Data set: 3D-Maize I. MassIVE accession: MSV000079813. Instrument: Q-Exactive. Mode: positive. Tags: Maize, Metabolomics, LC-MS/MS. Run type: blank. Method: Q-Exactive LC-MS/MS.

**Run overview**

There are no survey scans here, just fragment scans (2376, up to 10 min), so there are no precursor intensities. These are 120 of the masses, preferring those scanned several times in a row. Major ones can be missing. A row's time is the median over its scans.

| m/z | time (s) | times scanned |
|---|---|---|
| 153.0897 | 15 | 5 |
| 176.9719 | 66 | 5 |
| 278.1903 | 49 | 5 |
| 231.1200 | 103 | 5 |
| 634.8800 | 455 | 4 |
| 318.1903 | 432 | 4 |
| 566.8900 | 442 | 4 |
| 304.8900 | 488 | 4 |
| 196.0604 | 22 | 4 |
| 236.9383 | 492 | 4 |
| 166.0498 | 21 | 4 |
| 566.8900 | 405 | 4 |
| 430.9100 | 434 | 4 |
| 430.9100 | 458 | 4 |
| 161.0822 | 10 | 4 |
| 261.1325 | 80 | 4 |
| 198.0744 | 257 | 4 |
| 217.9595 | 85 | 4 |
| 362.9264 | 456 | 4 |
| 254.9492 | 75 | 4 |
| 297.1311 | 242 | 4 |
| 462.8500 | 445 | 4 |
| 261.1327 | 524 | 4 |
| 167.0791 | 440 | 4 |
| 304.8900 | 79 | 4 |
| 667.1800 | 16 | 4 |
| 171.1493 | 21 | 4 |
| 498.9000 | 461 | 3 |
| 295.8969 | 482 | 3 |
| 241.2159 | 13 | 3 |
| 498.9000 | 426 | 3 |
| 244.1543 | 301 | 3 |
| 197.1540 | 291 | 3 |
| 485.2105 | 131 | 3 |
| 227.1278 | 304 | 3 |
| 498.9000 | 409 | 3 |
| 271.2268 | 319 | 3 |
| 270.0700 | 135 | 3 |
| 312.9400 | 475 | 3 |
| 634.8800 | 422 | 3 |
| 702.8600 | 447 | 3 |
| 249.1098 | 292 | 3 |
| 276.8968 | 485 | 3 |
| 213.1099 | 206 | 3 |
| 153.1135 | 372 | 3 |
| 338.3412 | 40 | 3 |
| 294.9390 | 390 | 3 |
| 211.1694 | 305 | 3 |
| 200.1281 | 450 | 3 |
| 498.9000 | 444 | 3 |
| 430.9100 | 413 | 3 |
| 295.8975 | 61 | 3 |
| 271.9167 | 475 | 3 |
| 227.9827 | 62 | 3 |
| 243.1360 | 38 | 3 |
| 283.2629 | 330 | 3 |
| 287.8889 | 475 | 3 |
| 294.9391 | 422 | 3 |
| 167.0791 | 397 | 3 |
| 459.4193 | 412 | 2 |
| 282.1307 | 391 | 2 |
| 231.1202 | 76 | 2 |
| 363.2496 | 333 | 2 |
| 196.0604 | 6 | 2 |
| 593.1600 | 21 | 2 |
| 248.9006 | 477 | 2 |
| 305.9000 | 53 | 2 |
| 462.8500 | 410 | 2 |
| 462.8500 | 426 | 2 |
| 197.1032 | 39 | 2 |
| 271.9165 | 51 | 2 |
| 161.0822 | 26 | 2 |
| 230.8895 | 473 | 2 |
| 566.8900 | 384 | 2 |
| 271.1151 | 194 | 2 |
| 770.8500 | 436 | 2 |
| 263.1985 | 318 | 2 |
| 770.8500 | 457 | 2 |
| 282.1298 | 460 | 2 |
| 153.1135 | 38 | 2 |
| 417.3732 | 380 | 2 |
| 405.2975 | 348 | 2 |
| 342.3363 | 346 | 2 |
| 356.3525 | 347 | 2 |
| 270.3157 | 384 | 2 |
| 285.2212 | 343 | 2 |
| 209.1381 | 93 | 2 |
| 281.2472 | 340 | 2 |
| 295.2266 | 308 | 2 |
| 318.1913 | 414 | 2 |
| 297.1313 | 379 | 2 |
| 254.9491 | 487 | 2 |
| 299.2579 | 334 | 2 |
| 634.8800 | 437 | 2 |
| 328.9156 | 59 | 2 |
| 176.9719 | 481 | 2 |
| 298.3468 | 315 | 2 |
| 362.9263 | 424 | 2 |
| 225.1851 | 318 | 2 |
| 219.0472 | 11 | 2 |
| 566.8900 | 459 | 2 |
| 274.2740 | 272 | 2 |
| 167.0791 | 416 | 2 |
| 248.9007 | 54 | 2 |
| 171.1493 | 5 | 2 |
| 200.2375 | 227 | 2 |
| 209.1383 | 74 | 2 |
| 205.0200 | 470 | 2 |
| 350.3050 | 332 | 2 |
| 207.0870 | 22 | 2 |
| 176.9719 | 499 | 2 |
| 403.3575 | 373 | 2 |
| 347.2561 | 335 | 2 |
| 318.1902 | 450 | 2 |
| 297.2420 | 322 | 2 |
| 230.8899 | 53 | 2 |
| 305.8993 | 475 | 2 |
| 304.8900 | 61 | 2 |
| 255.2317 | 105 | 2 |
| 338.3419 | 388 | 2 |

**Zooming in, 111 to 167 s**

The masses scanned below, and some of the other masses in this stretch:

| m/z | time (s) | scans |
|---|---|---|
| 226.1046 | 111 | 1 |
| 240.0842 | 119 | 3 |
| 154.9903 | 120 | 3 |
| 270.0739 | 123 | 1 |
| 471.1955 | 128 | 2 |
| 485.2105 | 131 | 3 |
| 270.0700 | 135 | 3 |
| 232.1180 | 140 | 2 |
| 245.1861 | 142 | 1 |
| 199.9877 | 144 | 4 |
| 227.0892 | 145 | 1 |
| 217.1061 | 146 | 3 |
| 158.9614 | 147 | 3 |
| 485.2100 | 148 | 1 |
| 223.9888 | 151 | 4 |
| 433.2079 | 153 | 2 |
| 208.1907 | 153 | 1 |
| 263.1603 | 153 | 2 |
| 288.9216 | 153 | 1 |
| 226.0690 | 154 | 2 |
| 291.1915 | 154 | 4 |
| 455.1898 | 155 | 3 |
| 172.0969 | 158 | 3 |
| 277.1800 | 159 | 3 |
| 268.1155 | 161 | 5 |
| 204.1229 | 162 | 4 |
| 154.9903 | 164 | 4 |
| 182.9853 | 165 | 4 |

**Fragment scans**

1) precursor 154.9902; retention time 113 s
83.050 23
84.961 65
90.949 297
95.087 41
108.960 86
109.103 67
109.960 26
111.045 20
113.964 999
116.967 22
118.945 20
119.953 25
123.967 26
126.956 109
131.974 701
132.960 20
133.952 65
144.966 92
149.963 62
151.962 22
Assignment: Reads as inorganic or metal-containing ion. Estimated probability 0.80.

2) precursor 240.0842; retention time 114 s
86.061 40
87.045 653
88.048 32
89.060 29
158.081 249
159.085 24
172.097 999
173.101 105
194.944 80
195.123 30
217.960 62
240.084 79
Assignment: C9H15NNaO5+; most likely C9H15NO5 as [M+Na]+. No structure assigned. Another ion of the same compound would help confirm this. Estimated probability 0.92.
Peaks: 86.061 C4H8NO+; 87.045 C4H7O2+; 158.081 C7H12NO3+ (C2H3NaO2 lost); 172.097 C8H14NO3+ (CHNaO2 lost); 240.084 C9H15NNaO5+ (precursor)

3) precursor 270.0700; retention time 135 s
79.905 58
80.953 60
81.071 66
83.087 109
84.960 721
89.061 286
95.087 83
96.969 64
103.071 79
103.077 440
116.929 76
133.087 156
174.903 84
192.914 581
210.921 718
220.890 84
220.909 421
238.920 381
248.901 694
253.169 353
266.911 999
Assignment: Formula: undetermined. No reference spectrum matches.

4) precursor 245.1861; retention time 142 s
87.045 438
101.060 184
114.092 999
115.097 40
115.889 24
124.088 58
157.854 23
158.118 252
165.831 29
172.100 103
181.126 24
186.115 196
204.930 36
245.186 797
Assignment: Ion formula C12H25N2O3+; adduct and structure open. Estimated probability 1.00.
Peaks: 87.045 C4H7O2+; 101.060 C5H9O2+; 114.092 C6H12NO+; 158.118 C8H16NO2+ (C4H9NO lost); 245.186 C12H25N2O3+ (precursor)

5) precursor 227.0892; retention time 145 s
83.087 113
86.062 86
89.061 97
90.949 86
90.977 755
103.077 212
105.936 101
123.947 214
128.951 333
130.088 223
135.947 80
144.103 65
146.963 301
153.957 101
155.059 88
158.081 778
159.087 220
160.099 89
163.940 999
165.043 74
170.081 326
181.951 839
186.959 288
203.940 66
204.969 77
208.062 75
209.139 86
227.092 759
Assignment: Small ions: 83.087 C6H11+. Formula: undetermined. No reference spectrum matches.

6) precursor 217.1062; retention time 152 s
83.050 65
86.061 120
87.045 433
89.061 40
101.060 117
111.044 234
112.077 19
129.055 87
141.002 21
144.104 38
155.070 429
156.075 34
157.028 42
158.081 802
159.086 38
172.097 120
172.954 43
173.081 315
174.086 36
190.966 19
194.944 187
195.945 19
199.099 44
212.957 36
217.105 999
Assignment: Small ions: 101.060 C5H9O2+, 87.045 C4H7O2+, 86.061 C4H8NO+, 83.050 C5H7O+. Formula: undetermined. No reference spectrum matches.

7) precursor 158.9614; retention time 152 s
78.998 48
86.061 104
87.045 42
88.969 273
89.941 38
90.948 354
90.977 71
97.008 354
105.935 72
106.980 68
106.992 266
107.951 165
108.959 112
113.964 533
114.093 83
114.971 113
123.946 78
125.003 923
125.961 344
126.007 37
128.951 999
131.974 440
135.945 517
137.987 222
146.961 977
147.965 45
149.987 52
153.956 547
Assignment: Reads as salt cluster ion. Estimated probability 0.80.

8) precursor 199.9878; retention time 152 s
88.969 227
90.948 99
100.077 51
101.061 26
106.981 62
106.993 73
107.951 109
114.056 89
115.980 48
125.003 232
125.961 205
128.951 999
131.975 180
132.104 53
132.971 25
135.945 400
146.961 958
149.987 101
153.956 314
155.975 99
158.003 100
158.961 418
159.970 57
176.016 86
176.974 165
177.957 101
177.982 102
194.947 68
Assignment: Reads as inorganic or metal-containing ion. Estimated probability 0.80.

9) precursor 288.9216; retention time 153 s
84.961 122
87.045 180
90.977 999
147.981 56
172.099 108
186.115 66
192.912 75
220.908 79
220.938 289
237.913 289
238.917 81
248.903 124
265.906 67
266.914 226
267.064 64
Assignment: Reads as inorganic or metal-containing ion. Estimated probability 0.80.

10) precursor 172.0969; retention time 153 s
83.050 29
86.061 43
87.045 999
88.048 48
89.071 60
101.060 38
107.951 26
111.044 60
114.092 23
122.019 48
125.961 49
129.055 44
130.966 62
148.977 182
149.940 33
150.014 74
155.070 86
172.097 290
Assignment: Ion formula probably C8H14NO3+. This scan alone may not settle the call. Estimated probability 0.87.
Peaks: 86.061 C4H8NO+ (C4H6O2 lost); 87.045 C4H7O2+ (C4H7NO lost); 111.044 C6H7O2+ (C2H7NO lost); 129.055 C6H9O3+ (C2H5N lost); 155.070 C8H11O3+ (NH3 lost); 172.097 C8H14NO3+ (precursor)

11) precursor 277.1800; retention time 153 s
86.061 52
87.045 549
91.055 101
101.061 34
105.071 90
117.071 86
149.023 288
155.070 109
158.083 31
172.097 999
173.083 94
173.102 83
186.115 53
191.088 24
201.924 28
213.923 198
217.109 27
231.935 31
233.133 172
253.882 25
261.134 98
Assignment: Ion formula probably C17H25O3+. The call may need more than this one scan. Some main peaks are unassigned, so the spectrum may be mixed.

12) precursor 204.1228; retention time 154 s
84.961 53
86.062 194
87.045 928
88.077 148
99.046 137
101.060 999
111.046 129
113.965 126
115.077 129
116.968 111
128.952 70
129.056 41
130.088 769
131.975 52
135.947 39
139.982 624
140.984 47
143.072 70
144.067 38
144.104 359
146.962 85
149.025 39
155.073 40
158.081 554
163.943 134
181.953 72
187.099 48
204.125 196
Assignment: Ion formula C9H18NO4+; adduct and structure open. Estimated probability 0.97. Likely class: Carboxylic acids and derivatives. This scan alone may not settle the call.
Peaks: 87.045 C4H7O2+; 101.060 C5H9O2+; 111.046 C6H7O2+; 115.077 C6H11O2+ (C3H7NO2 lost); 129.056 C6H9O3+ (C3H9NO lost); 158.081 C7H12NO3+ (C2H6O lost); 204.125 C9H18NO4+ (precursor)

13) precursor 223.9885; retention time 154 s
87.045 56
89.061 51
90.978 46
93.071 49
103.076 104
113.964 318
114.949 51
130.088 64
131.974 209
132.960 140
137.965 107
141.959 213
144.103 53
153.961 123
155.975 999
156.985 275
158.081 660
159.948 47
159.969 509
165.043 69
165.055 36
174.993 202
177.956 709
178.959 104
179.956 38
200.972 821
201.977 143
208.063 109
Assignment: Reads as inorganic or metal-containing ion. Estimated probability 0.80.

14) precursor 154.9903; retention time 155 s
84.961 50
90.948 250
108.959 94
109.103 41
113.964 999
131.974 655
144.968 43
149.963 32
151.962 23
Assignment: Reads as inorganic or metal-containing ion. Estimated probability 0.80.

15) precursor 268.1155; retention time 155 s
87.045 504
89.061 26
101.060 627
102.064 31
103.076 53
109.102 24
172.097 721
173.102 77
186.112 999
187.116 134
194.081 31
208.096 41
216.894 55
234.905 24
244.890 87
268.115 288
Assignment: C11H19NNaO5+; most likely C11H19NO5 as [M+Na]+. No structure assigned. Another ion of the same compound would help confirm this. Estimated probability 0.85.
Peaks: 87.045 C4H7O2+; 101.060 C5H9O2+; 103.076 C5H11O2+; 172.097 C8H14NO3+ (C3H5NaO2 lost); 186.112 C9H16NO3+ (C2H3NaO2 lost); 208.096 C9H15NNaO3+ (C2H4O2 lost); 268.115 C11H19NNaO5+ (precursor)

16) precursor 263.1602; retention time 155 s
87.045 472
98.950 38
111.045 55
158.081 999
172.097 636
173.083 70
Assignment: Ion formula probably C11H23N2O5+. Estimated probability 0.80.
Possible structures (probability): NCCOCCOCCNC(=O)CCCC(=O)O as [M+H]+ 0.06; 2-(butanoylamino)-5-ethoxy-5-oxopentanoic acid, CCCC(=O)NC(CCC(=O)OCC)C(=O)O as [M+NH4]+ 0.06; not listed 0.88
Peaks: 87.045 C4H7O2+; 111.045 C6H7O2+; 158.081 C7H12NO3+; 172.097 C8H14NO3+ (C3H9NO2 lost)

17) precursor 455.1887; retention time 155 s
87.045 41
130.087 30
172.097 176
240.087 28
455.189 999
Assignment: Ion formula C20H32NaO10+; adduct and structure open. Another ion of the same compound would help confirm this.

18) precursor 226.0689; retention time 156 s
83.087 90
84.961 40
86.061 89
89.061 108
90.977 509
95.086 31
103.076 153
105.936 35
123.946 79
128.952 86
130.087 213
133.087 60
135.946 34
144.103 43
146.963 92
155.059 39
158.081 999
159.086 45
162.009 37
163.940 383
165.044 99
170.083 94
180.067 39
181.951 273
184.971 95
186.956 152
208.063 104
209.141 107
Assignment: Ion formula probably C10H12NO5+. Some main peaks are unassigned, so the spectrum may be mixed.

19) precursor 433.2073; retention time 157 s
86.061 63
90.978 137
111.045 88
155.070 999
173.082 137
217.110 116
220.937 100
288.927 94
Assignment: [2M+H]+ of C10H16O5; best candidate, uncertain: Lactone G (AA-DEG), O=C1CCCCC(=O)OCCOCCO1. Another ion of the same compound would help confirm this. Estimated probability 0.56.
Peaks: 111.045 C6H7O2+; 155.070 C8H11O3+; 173.082 C8H13O4+

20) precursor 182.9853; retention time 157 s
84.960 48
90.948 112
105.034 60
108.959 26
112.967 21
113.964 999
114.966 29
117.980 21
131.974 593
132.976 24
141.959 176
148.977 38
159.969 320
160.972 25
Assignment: Reads as inorganic or metal-containing ion. Estimated probability 0.80.

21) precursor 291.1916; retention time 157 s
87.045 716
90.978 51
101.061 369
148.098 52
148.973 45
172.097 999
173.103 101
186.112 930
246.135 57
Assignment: Small ions: 148.098 C6H14NO3+, 87.045 C4H7O2+. Formula: undetermined. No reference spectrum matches.

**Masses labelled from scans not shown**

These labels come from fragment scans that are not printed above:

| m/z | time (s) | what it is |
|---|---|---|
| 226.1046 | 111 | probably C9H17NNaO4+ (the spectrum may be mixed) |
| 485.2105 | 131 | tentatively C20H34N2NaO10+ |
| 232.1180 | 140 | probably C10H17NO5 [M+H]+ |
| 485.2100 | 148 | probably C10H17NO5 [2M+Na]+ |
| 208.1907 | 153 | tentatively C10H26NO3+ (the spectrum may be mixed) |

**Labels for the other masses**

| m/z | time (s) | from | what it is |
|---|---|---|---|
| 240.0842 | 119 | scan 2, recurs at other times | probably C9H15NO5 [M+Na]+ (perhaps background, or a peak's tail) |
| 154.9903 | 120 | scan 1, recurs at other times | probably an inorganic or metal-containing ion (perhaps background, or a peak's tail) |
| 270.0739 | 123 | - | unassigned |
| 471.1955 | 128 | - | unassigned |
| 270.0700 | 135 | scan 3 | unassigned |
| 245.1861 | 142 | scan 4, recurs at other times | C12H25N2O3+ (perhaps background, or a peak's tail) |
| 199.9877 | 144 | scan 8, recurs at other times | probably an inorganic or metal-containing ion (perhaps background, or a peak's tail) |
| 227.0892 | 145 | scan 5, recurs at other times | unassigned (perhaps background, or a peak's tail) |
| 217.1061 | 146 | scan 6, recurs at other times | unassigned (perhaps background, or a peak's tail) |
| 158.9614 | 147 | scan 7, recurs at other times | probably a salt cluster ion (perhaps background, or a peak's tail) |
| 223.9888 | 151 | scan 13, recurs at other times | probably an inorganic or metal-containing ion (perhaps background, or a peak's tail) |
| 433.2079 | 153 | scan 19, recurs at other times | tentatively Lactone G (AA-DEG), C10H16O5 [2M+H]+, usually a lab contaminant (perhaps background, or a peak's tail) |
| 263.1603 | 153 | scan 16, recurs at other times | tentatively C11H23N2O5+ (perhaps background, or a peak's tail) |
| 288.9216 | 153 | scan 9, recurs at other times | probably an inorganic or metal-containing ion (perhaps background, or a peak's tail) |
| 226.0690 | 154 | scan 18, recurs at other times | tentatively C10H12NO5+ (the spectrum may be mixed) (perhaps background, or a peak's tail) |
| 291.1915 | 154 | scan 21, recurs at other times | unassigned (perhaps background, or a peak's tail) |
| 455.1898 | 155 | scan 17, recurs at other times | probably C20H32NaO10+ (perhaps background, or a peak's tail) |
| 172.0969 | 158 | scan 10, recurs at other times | tentatively C8H14NO3+ (perhaps background, or a peak's tail) |
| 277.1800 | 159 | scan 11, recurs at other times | tentatively C17H25O3+ (the spectrum may be mixed) (perhaps background, or a peak's tail) |
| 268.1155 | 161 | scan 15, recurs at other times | probably C11H19NO5 [M+Na]+ (perhaps background, or a peak's tail) |
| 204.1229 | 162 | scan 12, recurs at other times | probably C9H18NO4+ (perhaps background, or a peak's tail) |
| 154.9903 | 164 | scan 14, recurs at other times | probably an inorganic or metal-containing ion (perhaps background, or a peak's tail) |
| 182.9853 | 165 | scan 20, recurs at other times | probably an inorganic or metal-containing ion (perhaps background, or a peak's tail) |